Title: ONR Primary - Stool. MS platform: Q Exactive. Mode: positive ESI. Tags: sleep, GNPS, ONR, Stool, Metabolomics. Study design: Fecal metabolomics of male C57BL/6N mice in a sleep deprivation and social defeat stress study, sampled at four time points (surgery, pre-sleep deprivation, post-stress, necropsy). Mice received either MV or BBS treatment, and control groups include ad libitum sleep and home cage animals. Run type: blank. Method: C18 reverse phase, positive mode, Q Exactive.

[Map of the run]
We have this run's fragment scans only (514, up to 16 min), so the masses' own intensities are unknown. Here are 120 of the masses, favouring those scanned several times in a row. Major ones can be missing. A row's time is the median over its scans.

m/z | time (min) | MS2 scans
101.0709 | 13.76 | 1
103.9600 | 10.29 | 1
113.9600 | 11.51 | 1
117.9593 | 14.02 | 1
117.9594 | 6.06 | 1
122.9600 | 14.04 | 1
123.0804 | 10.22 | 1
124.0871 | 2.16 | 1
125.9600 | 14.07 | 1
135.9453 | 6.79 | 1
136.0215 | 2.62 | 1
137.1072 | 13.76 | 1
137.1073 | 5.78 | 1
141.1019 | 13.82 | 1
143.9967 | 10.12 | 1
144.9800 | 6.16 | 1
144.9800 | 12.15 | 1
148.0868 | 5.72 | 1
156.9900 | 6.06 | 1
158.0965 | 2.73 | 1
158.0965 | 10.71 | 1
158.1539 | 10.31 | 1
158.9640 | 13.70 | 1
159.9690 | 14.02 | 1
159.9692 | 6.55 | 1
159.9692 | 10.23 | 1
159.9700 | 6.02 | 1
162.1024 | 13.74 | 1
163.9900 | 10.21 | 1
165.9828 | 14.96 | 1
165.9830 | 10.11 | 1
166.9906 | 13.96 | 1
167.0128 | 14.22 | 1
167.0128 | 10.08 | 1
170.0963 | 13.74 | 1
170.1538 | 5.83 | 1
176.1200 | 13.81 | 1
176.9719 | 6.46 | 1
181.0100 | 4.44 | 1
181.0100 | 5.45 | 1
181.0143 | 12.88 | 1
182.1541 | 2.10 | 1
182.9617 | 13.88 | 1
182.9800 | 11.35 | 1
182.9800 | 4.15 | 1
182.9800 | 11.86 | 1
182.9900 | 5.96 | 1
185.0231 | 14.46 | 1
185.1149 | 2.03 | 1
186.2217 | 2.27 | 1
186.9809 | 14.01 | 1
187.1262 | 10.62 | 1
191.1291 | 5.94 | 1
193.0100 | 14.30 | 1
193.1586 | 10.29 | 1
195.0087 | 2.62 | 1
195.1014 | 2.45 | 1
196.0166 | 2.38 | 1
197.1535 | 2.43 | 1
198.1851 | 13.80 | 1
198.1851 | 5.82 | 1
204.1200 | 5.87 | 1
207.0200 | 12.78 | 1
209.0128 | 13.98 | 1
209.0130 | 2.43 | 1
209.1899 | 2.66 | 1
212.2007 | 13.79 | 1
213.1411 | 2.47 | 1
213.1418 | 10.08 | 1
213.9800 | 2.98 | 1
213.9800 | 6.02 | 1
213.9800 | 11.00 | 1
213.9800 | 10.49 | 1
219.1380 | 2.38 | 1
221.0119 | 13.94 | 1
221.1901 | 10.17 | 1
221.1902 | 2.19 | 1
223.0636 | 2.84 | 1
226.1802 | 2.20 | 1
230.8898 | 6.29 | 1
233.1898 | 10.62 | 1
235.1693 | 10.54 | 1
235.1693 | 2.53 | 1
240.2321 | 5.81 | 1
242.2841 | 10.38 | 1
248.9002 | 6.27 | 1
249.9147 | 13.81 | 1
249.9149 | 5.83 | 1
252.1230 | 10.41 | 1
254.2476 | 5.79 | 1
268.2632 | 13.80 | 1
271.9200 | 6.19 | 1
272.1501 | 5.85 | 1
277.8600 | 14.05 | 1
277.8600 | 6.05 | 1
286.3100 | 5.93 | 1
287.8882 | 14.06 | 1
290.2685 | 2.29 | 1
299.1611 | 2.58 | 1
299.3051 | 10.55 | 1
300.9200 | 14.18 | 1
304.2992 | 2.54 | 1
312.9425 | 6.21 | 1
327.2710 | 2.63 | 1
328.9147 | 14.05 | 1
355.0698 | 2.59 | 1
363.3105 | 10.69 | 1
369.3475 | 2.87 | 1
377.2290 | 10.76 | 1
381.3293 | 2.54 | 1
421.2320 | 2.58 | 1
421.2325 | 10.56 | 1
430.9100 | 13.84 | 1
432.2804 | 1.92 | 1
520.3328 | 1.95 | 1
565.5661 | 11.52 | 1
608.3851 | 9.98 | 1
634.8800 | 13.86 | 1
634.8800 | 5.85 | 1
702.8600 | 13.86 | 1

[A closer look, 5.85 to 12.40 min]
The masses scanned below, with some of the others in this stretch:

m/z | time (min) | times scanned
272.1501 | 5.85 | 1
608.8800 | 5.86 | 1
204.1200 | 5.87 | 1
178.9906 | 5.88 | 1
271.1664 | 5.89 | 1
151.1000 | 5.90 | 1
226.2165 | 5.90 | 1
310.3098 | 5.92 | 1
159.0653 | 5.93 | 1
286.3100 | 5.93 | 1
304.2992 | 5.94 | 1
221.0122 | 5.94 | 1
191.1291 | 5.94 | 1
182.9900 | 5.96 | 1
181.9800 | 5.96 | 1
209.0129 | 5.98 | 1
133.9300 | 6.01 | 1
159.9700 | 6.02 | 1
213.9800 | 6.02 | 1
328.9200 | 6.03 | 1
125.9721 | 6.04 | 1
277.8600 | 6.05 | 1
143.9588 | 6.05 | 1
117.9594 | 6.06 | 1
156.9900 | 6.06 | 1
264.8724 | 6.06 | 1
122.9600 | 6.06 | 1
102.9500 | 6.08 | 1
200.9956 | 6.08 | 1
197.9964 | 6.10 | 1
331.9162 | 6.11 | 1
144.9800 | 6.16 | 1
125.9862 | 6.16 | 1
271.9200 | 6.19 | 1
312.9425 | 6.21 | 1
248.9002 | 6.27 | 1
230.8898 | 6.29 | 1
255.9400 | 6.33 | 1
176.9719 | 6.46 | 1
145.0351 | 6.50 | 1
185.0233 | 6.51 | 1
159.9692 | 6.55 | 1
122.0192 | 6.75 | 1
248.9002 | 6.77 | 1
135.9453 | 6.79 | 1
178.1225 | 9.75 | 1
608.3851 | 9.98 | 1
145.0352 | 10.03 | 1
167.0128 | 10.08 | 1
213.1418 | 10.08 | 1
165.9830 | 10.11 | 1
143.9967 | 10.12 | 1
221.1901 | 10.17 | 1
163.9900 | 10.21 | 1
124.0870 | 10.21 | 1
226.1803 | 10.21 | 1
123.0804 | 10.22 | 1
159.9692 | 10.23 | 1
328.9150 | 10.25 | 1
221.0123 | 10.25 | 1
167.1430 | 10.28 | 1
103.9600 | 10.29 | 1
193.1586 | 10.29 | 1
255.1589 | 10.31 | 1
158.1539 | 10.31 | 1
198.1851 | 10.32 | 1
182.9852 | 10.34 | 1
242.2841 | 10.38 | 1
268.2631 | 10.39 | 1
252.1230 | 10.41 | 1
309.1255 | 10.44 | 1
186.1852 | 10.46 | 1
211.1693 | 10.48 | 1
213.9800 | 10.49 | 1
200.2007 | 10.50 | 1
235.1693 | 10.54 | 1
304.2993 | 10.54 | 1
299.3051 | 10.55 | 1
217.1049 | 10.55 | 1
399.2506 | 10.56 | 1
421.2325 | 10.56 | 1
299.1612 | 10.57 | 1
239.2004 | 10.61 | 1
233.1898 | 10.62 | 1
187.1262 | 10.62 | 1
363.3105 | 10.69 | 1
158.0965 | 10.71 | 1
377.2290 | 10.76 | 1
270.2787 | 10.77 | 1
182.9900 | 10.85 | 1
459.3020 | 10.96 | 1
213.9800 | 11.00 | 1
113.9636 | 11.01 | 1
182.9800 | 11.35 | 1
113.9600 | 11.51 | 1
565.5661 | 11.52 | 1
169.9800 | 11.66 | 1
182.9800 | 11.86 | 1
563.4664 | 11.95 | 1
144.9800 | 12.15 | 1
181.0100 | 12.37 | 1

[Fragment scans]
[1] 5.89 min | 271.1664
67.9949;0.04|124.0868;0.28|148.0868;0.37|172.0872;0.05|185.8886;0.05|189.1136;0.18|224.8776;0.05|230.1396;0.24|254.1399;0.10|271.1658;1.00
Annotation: Ion formula probably C14H19N6+. Estimated probability 0.58.
Assigned peaks:
271.1658 C14H19N6+ precursor
254.1399 C14H16N5+ loss of NH3
230.1396 C12H16N5+ loss of C2H3N
189.1136 C10H13N4+ loss of C4H6N2
172.0872 C10H10N3+ loss of C4H9N3
148.0868 C8H10N3+
124.0868 C6H10N3+

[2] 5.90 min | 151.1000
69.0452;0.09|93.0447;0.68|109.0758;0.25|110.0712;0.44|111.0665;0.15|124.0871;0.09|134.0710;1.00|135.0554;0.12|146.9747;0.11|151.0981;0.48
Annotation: The ion is C7H11N4+. Estimated probability 0.92.
Assigned peaks:
151.0981 C7H11N4+ precursor
134.0710 C7H8N3+ loss of NH3
124.0871 C6H10N3+ loss of HCN
111.0665 C4H7N4+ loss of C3H4
110.0712 C5H8N3+ loss of C2H3N
109.0758 C6H9N2+ loss of CH2N2
93.0447 C5H5N2+ loss of C2H6N2
69.0452 C3H5N2+ loss of C4H6N2

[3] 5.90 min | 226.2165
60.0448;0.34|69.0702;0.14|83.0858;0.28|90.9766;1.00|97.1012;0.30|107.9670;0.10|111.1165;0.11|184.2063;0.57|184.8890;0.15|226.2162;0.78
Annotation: Ion formula probably C14H28NO+. Estimated probability 0.57.
Assigned peaks:
226.2162 C14H28NO+ precursor
184.2063 C12H26N+ loss of C2H2O
111.1165 C8H15+
97.1012 C7H13+
83.0858 C6H11+
69.0702 C5H9+
60.0448 C2H6NO+

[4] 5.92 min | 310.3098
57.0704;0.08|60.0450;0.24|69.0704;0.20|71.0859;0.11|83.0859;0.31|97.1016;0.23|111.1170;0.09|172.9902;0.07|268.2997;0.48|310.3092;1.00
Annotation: The ion is C20H40NO+. Estimated probability 1.00.
Assigned peaks:
310.3092 C20H40NO+ precursor
268.2997 C18H38N+ loss of C2H2O
111.1170 C8H15+
97.1016 C7H13+
83.0859 C6H11+
71.0859 C5H11+
69.0704 C5H9+
60.0450 C2H6NO+
57.0704 C4H9+

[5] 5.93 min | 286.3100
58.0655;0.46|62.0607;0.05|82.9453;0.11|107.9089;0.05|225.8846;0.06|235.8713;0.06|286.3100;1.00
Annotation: Formula candidates: C18H40NO+, score 0.51. Assuming C18H40NO+: assigned ions: 62.0607 C2H8NO+, 58.0655 C3H8N+. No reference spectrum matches.

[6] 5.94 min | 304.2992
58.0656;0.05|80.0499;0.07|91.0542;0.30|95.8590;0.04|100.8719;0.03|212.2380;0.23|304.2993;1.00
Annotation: [M]+ of C21H38N: Benzododecinium, CCCCCCCCCCCC[N+](C)(C)Cc1ccccc1, or an isomer much like it. Estimated probability 0.93.
Ranked candidates for C21H38N [M]+:
Benzododecinium, CCCCCCCCCCCC[N+](C)(C)Cc1ccccc1, p=0.47
not listed, p=0.53
Assigned peaks:
304.2993 C21H38N+ precursor
212.2380 C14H30N+ loss of C7H8
91.0542 C7H7+
80.0499 C5H6N+
58.0656 C3H8N+

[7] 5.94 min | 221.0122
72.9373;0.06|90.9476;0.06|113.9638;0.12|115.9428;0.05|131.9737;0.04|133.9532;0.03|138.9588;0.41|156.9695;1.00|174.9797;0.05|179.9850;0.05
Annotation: Reads as inorganic or metal-containing ion. Estimated probability 0.80.

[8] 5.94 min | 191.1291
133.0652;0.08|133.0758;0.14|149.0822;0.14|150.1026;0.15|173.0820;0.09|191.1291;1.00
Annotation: Ion formula probably C10H15N4+. Estimated probability 0.83.
Assigned peaks:
191.1291 C10H15N4+ precursor
150.1026 C8H12N3+ loss of C2H3N
149.0822 C7H9N4+ loss of C3H6
133.0758 C8H9N2+ loss of C2H6N2

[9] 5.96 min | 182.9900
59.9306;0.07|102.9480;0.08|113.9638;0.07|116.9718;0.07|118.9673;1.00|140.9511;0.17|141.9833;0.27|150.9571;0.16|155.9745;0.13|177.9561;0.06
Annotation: Reads as inorganic or metal-containing ion. Estimated probability 0.80.

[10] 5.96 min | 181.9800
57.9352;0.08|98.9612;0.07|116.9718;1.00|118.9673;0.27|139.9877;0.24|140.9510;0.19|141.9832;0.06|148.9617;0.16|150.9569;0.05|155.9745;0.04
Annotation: Reads as inorganic or metal-containing ion. Estimated probability 0.80.

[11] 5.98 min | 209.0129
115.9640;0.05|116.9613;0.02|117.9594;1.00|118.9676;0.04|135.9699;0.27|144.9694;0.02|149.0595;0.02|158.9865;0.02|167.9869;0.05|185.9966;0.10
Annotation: Reads as inorganic or metal-containing ion. Estimated probability 0.80.

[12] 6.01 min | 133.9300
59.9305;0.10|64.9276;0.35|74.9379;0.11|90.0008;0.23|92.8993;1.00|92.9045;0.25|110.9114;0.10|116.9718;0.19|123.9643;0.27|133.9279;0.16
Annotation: Reads as inorganic or metal-containing ion. Estimated probability 0.80.

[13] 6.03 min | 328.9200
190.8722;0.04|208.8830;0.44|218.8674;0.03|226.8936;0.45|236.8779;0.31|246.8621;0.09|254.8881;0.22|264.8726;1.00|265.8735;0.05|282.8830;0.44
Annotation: Reads as inorganic or metal-containing ion. Estimated probability 0.80.

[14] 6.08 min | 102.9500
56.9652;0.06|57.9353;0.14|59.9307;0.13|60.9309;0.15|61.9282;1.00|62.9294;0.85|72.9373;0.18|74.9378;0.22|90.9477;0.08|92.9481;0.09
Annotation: Reads as inorganic or metal-containing ion. Estimated probability 0.80.

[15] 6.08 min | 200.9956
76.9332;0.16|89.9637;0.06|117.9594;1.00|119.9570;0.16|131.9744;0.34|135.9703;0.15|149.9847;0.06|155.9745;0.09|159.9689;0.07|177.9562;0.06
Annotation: Reads as inorganic or metal-containing ion. Estimated probability 0.80.

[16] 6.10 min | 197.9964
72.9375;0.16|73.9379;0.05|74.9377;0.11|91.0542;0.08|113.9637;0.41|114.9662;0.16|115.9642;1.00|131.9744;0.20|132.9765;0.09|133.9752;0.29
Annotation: Reads as inorganic or metal-containing ion. Estimated probability 0.80.

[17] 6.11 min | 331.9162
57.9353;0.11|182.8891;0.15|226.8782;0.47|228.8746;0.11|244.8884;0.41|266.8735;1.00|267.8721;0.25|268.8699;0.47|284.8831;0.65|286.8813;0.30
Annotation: Reads as inorganic or metal-containing ion. Estimated probability 0.80.

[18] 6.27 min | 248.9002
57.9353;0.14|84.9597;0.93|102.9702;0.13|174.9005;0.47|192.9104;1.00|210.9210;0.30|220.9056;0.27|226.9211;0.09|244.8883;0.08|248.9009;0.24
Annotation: Reads as inorganic or metal-containing ion. Estimated probability 0.80.

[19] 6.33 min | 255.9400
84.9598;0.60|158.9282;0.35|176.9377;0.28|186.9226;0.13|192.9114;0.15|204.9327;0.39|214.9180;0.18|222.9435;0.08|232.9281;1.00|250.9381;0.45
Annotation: Reads as inorganic or metal-containing ion. Estimated probability 0.80.

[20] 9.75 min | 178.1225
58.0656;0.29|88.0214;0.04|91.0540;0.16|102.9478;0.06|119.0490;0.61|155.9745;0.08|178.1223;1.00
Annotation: The ion is C11H16NO+. Estimated probability 1.00.
Ranked candidates for C11H16NO [M]+:
(3-formylphenyl)methyl-trimethylazanium, C[N+](C)(C)Cc1cccc(C=O)c1, p=0.18
(2-formylphenyl)methyl-trimethylazanium, C[N+](C)(C)Cc1ccccc1C=O, p=0.18
trimethyl(phenacyl)azanium, C[N+](C)(C)CC(=O)c1ccccc1, p=0.16
(4-formylphenyl)methyl-trimethylazanium, C[N+](C)(C)Cc1ccc(C=O)cc1, p=0.04
not listed, p=0.44
Assigned peaks:
178.1223 C11H16NO+ precursor
119.0490 C8H7O+ loss of C3H9N
91.0540 C7H7+ loss of C4H9NO
58.0656 C3H8N+

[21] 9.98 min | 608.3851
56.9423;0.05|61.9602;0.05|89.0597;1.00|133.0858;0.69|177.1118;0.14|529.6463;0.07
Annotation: [M+NH4]+ of C26H54O14: HO-PEG13-OH, OCCOCCOCCOCCOCCOCCOCCOCCOCCOCCOCCOCCOCCO, or an isomer much like it. Estimated probability 0.95. Class: Organooxygen compounds.
Ranked candidates for C26H54O14 [M+NH4]+:
HO-PEG13-OH, OCCOCCOCCOCCOCCOCCOCCOCCOCCOCCOCCOCCOCCO, p=0.48
not listed, p=0.52
Assigned peaks:
177.1118 C8H17O4+
133.0858 C6H13O3+
89.0597 C4H9O2+

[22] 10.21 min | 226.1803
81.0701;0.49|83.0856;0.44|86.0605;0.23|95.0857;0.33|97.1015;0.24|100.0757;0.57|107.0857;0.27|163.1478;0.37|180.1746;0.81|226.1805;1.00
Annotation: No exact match. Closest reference: FA 13:1;O2 ([M+H-H2O]+ 227.1642), shifted by -0.9840 (+HN -O). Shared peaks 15, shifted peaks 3. That gives C13H24NO2+. The formula is firmer than the structure.
Assigned peaks:
226.1805 C13H24NO2+ precursor
180.1746 C12H22N+ loss of CH2O2
163.1478 C12H19+ loss of CH5NO2
107.0857 C8H11+
100.0757 C5H10NO+
97.1015 C7H13+
95.0857 C7H11+
83.0856 C6H11+
81.0701 C6H9+

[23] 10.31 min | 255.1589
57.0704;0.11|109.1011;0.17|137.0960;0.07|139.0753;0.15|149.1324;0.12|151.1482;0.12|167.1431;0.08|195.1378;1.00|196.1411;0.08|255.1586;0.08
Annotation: The ion is C14H23O4+. Estimated probability 0.99.
Assigned peaks:
255.1586 C14H23O4+ precursor
195.1378 C12H19O2+ loss of C2H4O2
167.1431 C11H19O+ loss of C3H4O3
151.1482 C11H19+
149.1324 C11H17+
139.0753 C8H11O2+
137.0960 C9H13O+
109.1011 C8H13+
57.0704 C4H9+

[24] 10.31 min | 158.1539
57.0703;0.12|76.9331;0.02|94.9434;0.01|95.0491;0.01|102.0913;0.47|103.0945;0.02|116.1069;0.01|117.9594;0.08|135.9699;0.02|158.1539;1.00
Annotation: Ion C9H20NO+, likely [M+H]+ of C9H19NO; structure open. Estimated probability 0.97.
Assigned peaks:
158.1539 C9H20NO+ precursor
102.0913 C5H12NO+ loss of C4H8
57.0703 C4H9+

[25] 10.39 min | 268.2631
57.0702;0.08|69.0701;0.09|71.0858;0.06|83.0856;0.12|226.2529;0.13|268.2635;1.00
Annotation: The ion is C17H34NO+. Estimated probability 1.00.
Assigned peaks:
268.2635 C17H34NO+ precursor
226.2529 C15H32N+ loss of C2H2O
83.0856 C6H11+
71.0858 C5H11+
69.0701 C5H9+
57.0702 C4H9+

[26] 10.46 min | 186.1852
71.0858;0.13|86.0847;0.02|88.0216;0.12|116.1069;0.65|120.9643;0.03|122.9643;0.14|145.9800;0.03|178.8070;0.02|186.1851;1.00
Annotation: Ion C11H24NO+, likely [M+H]+ of C11H23NO; structure open. Estimated probability 0.96.
Ranked candidates for C11H23NO [M+H]+:
CCC(C)CNC(=O)C(C)C(C)C (in silico), p=0.12
N-[(2S)-2-methylbutyl]hexanamide, CCCCCC(=O)NCC(C)CC, p=0.08
3-methyl-N-(2-methylbutyl)pentanamide, CCC(C)CNC(=O)CC(C)CC, p=0.08
N-pentylhexanamide, CCCCCNC(=O)CCCCC, p=0.07
not listed, p=0.65
Assigned peaks:
186.1851 C11H24NO+ precursor
116.1069 C6H14NO+ loss of C5H10
71.0858 C5H11+

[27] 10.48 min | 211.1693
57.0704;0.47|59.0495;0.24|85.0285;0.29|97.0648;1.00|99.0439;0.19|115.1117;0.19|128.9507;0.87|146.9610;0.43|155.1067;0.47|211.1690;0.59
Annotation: Ion C13H23O2+, likely [M+H]+ of C13H22O2; structure open. Estimated probability 0.97.
Assigned peaks:
211.1690 C13H23O2+ precursor
155.1067 C9H15O2+ loss of C4H8
115.1117 C7H15O+ loss of C6H8O
99.0439 C5H7O2+
97.0648 C6H9O+
85.0285 C4H5O2+
59.0495 C3H7O+
57.0704 C4H9+

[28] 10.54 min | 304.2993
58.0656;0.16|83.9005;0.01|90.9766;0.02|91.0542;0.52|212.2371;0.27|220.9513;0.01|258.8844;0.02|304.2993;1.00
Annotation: The ion is C21H38N+. Estimated probability 1.00.
Assigned peaks:
304.2993 C21H38N+ precursor
212.2371 C14H30N+ loss of C7H8
91.0542 C7H7+
58.0656 C3H8N+

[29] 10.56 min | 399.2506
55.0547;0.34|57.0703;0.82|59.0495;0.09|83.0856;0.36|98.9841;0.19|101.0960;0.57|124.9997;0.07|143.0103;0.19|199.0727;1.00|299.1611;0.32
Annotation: [M+H]+ of C18H39O7P: Tri(butoxyethyl)phosphate, CCCCOCCOP(=O)(OCCOCCCC)OCCOCCCC, or an isomer much like it. Estimated probability 0.96.
Ranked candidates for C18H39O7P [M+H]+:
Tri(butoxyethyl)phosphate, CCCCOCCOP(=O)(OCCOCCCC)OCCOCCCC, p=0.48
not listed, p=0.52
Assigned peaks:
299.1611 C12H28O6P+
199.0727 C6H16O5P+
143.0103 C2H8O5P+
124.9997 C2H6O4P+
101.0960 C6H13O+
98.9841 H4O4P+
83.0856 C6H11+
59.0495 C3H7O+
57.0703 C4H9+
55.0547 C4H7+

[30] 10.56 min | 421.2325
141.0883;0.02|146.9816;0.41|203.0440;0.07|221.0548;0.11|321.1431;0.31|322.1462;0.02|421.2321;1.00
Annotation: Comes out with scan 29, and the two masses fit one molecule, C18H39O7P, as [M+H]+ there and [M+Na]+ here. So this ion is probably C18H39NaO7P+.
Assigned peaks:
421.2321 C18H39NaO7P+ precursor
321.1431 C12H27NaO6P+
221.0548 C6H15NaO5P+
203.0440 C6H13NaO4P+
146.9816 C2H5NaO4P+
141.0883 C6H14NaO2+

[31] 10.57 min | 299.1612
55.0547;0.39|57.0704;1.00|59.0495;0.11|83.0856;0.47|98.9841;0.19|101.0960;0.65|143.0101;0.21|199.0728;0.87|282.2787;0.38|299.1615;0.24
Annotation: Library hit: Bis(2-butoxyethyl) hydrogen phosphate; C12H27O6P; [M+H]+; O(CCOCCCC)P(=O)(O)OCCOCCCC.
Assigned peaks:
299.1615 C12H28O6P+ precursor
199.0728 C6H16O5P+ (piece *OP(=O)(O)OCCOCCCC)
143.0101 C2H8O5P+
101.0960 C6H13O+ (piece *CCOCCCC)
98.9841 H4O4P+
83.0856 C6H11+
59.0495 C3H7O+
57.0704 C4H9+ (piece *CCCC)
55.0547 C4H7+

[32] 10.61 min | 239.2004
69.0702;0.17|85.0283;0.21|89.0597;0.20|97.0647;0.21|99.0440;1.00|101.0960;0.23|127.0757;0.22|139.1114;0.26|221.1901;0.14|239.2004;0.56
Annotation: The ion is C15H27O2+. Estimated probability 1.00.
Assigned peaks:
239.2004 C15H27O2+ precursor
221.1901 C15H25O+ loss of H2O
139.1114 C9H15O+
127.0757 C7H11O2+
101.0960 C6H13O+
99.0440 C5H7O2+
97.0647 C6H9O+
85.0283 C4H5O2+
69.0702 C5H9+

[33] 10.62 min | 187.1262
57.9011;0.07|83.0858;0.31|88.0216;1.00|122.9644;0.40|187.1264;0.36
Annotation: Tentatively 3-cyclohexyl-1,1-dimethylthiourea, CN(C)C(=S)NC1CCCCC1 or a related isomer (C9H18N2S, [M+H]+). Estimated probability 0.51.
Ranked candidates for C9H18N2S [M+H]+:
3-cyclohexyl-1,1-dimethylthiourea, CN(C)C(=S)NC1CCCCC1, p=0.37
not listed, p=0.63
Assigned peaks:
187.1264 C9H19N2S+ precursor
88.0216 C3H6NS+ loss of C6H13N
83.0858 C6H11+

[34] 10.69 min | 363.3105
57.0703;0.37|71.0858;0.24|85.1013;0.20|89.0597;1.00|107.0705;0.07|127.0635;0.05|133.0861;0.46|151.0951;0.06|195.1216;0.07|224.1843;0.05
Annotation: [M+H]+ of C20H42O5. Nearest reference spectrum 3,6,9,12-Tetraoxatetracosan-1-ol, CCCCCCCCCCCCOCCOCCOCCOCCO; the fit is partial, so an isomer is as likely. Branching and double-bond position are not determined by this spectrum.
Assigned peaks:
195.1216 C8H19O5+
107.0705 C4H11O3+
85.1013 C6H13+
71.0858 C5H11+
57.0703 C4H9+

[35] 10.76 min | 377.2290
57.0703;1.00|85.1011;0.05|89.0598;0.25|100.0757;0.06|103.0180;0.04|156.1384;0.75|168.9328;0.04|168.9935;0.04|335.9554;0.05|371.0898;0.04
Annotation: Formula candidates: C17H33N2O7+, score 0.10. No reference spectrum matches.

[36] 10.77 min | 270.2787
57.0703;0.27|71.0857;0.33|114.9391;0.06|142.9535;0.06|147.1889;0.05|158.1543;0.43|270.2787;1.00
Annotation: Ion C17H36NO+, likely [M+H]+ of C17H35NO; structure open. Estimated probability 0.97.
Ranked candidates for C17H35NO [M+H]+:
N,N-bis(2-ethylhexyl)formamide, CCCCC(CC)CN(C=O)CC(CC)CCCC, p=0.17
N,N-dioctylformamide, CCCCCCCCN(C=O)CCCCCCCC, p=0.06
N-octylnonanamide, CCCCCCCCNC(=O)CCCCCCCC, p=0.04
not listed, p=0.73
Assigned peaks:
270.2787 C17H36NO+ precursor
158.1543 C9H20NO+
71.0857 C5H11+
57.0703 C4H9+

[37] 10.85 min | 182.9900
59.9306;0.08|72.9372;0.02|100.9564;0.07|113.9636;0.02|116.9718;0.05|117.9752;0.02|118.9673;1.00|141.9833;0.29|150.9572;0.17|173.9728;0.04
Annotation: Reads as inorganic or metal-containing ion. Estimated probability 0.80.

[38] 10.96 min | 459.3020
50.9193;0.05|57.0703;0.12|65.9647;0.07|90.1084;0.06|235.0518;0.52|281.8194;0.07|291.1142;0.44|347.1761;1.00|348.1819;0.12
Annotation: Ion C28H44O3P+, likely [M+H]+ of C28H43O3P; structure open. Estimated probability 0.89.
Ranked candidates for C28H43O3P [M+H]+:
bis(2,4-ditert-butylphenyl) hydrogen phosphite, CC(C)(C)c1ccc(OP(O)Oc2ccc(C(C)(C)C)cc2C(C)(C)C)c(C(C)(C)C)c1, p=0.30
bis(3,5-ditert-butylphenyl) hydrogen phosphite, CC(C)(C)c1cc(OP(O)Oc2cc(C(C)(C)C)cc(C(C)(C)C)c2)cc(C(C)(C)C)c1, p=0.03
bis(3,4-ditert-butylphenyl) hydrogen phosphite, CC(C)(C)c1ccc(OP(O)Oc2ccc(C(C)(C)C)c(C(C)(C)C)c2)cc1C(C)(C)C, p=0.03
not listed, p=0.64
Assigned peaks:
347.1761 C20H28O3P+
291.1142 C16H20O3P+
235.0518 C12H12O3P+
57.0703 C4H9+

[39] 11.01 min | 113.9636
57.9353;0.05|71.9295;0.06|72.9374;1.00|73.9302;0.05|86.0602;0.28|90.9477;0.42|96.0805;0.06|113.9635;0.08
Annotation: Likely iron adduct ion: FeC2H4NO+. Estimated probability 0.97.

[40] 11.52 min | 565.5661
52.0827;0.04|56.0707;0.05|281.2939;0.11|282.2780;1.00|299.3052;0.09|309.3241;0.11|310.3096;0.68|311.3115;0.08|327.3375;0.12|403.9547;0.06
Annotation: Tentatively N-[2-(hexadecanoylamino)ethyl]octadecanamide, CCCCCCCCCCCCCCCCCC(=O)NCCNC(=O)CCCCCCCCCCCCCCC or a related isomer (C36H72N2O2, [M+H]+). Estimated probability 0.52. Class: Fatty Acyls.
Ranked candidates for C36H72N2O2 [M+H]+:
N-[2-(hexadecanoylamino)ethyl]octadecanamide, CCCCCCCCCCCCCCCCCC(=O)NCCNC(=O)CCCCCCCCCCCCCCC, p=0.43
not listed, p=0.57
Assigned peaks:
327.3375 C20H43N2O+
310.3096 C20H40NO+
299.3052 C18H39N2O+
282.2780 C18H36NO+
281.2939 C18H37N2+

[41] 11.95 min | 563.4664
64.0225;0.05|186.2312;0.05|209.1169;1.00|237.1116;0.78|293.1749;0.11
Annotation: The ion is C35H63O5+. A better scan would help confirm this. Estimated probability 0.96.
Assigned peaks:
293.1749 C17H25O4+
237.1116 C13H17O4+
209.1169 C12H17O3+

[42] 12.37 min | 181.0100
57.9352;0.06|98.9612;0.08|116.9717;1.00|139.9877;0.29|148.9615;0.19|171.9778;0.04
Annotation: Reads as inorganic or metal-containing ion. Estimated probability 0.80.

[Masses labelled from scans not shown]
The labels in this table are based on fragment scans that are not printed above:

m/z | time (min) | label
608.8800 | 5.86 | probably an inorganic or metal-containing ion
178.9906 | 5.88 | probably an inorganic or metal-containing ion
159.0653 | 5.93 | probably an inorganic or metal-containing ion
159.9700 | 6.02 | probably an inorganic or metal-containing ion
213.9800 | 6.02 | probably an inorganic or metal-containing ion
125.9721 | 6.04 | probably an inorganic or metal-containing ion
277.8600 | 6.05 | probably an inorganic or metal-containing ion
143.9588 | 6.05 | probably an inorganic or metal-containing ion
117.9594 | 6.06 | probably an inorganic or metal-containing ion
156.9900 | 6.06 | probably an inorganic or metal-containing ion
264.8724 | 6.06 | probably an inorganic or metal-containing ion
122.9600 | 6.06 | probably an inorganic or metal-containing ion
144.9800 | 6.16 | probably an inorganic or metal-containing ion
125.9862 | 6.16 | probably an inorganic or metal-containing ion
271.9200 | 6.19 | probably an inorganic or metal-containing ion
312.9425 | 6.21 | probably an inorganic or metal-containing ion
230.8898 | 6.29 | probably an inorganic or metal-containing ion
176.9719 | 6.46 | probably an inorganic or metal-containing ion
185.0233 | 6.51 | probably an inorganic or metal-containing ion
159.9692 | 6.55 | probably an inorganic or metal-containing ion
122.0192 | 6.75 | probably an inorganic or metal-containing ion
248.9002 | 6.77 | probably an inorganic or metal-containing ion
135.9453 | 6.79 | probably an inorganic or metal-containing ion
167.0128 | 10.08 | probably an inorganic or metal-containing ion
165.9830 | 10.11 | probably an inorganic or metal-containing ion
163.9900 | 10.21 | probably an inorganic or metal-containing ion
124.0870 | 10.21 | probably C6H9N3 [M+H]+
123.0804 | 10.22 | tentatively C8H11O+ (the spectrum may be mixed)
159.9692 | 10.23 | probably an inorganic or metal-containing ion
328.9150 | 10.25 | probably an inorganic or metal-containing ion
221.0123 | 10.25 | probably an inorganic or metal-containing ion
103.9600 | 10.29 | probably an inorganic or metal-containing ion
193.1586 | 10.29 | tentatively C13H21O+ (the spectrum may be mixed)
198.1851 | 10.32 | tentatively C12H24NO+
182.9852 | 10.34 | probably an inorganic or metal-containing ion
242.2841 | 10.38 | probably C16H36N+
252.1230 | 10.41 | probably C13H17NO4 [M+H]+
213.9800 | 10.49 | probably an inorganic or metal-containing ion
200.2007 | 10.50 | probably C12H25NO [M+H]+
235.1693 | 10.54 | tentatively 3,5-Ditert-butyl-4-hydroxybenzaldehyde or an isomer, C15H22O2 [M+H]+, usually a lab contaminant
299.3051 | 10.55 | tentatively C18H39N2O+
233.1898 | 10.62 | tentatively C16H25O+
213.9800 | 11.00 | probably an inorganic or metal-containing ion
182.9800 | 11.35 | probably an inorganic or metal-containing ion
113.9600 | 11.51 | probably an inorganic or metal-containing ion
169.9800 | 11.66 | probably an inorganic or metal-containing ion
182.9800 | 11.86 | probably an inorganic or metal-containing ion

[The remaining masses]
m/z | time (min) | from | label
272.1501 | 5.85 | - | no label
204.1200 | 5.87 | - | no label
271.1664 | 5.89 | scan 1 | tentatively C14H19N6+
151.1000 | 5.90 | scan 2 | C7H11N4+
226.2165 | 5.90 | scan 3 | tentatively C14H28NO+
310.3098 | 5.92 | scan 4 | C20H40NO+
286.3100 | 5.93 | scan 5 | no label
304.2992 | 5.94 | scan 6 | Benzododecinium or an isomer, C21H38N [M]+, usually a lab contaminant
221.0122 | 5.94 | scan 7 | probably an inorganic or metal-containing ion
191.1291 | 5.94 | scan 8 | tentatively C10H15N4+
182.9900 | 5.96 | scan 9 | probably an inorganic or metal-containing ion
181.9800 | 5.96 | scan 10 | probably an inorganic or metal-containing ion
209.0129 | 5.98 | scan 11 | probably an inorganic or metal-containing ion
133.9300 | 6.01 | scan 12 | probably an inorganic or metal-containing ion
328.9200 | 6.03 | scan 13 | probably an inorganic or metal-containing ion
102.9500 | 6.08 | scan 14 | probably an inorganic or metal-containing ion
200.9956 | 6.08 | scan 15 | probably an inorganic or metal-containing ion
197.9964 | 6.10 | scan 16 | probably an inorganic or metal-containing ion
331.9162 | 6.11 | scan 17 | probably an inorganic or metal-containing ion
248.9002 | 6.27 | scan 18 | probably an inorganic or metal-containing ion
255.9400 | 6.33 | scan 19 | probably an inorganic or metal-containing ion
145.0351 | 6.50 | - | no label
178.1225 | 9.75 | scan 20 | C11H16NO+
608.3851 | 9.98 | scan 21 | HO-PEG13-OH or an isomer, C26H54O14 [M+NH4]+, usually a lab contaminant
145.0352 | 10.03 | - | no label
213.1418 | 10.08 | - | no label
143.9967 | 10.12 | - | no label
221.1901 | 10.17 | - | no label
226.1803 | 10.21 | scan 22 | C13H24NO2+
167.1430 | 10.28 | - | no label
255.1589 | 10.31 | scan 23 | C14H23O4+
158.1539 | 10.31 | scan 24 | probably C9H19NO [M+H]+
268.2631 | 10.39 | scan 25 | C17H34NO+
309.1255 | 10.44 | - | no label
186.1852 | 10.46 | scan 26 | probably C11H23NO [M+H]+
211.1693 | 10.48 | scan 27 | probably C13H22O2 [M+H]+
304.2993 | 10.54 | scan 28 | C21H38N+
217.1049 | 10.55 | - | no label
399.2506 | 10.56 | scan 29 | Tri(butoxyethyl)phosphate or an isomer, C18H39O7P [M+H]+, usually a lab contaminant
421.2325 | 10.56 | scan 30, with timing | probably [M+Na]+ of the molecule that gives 399.2506 (Tri(butoxyethyl)phosphate or an isomer), usually a lab contaminant
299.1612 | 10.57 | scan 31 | putatively Bis(2-butoxyethyl) hydrogen phosphate, C12H27O6P [M+H]+, usually a lab contaminant
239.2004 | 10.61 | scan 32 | C15H27O2+
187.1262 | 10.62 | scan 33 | tentatively 3-cyclohexyl-1,1-dimethylthiourea or an isomer, C9H18N2S [M+H]+
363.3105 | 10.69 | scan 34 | tentatively 3,6,9,12-Tetraoxatetracosan-1-ol or an isomer, C20H42O5 [M+H]+, usually a lab contaminant
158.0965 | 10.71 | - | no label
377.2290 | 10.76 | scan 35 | no label
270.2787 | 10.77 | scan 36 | probably C17H35NO [M+H]+
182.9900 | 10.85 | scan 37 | probably an inorganic or metal-containing ion
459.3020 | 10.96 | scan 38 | probably C28H43O3P [M+H]+
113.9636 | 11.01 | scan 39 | probably an iron adduct ion
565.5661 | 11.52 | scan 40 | tentatively N-[2-(hexadecanoylamino)ethyl]octadecanamide or an isomer, C36H72N2O2 [M+H]+, usually a lab contaminant
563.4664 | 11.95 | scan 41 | probably C35H63O5+
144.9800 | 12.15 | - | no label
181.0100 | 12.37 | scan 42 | probably an inorganic or metal-containing ion

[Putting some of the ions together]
- At 10.56 min, 2 masses probably come from one molecule, Tri(butoxyethyl)phosphate or an isomer (C18H39O7P), usually a lab contaminant: 399.2506 [M+H]+ and 421.2325 [M+Na]+.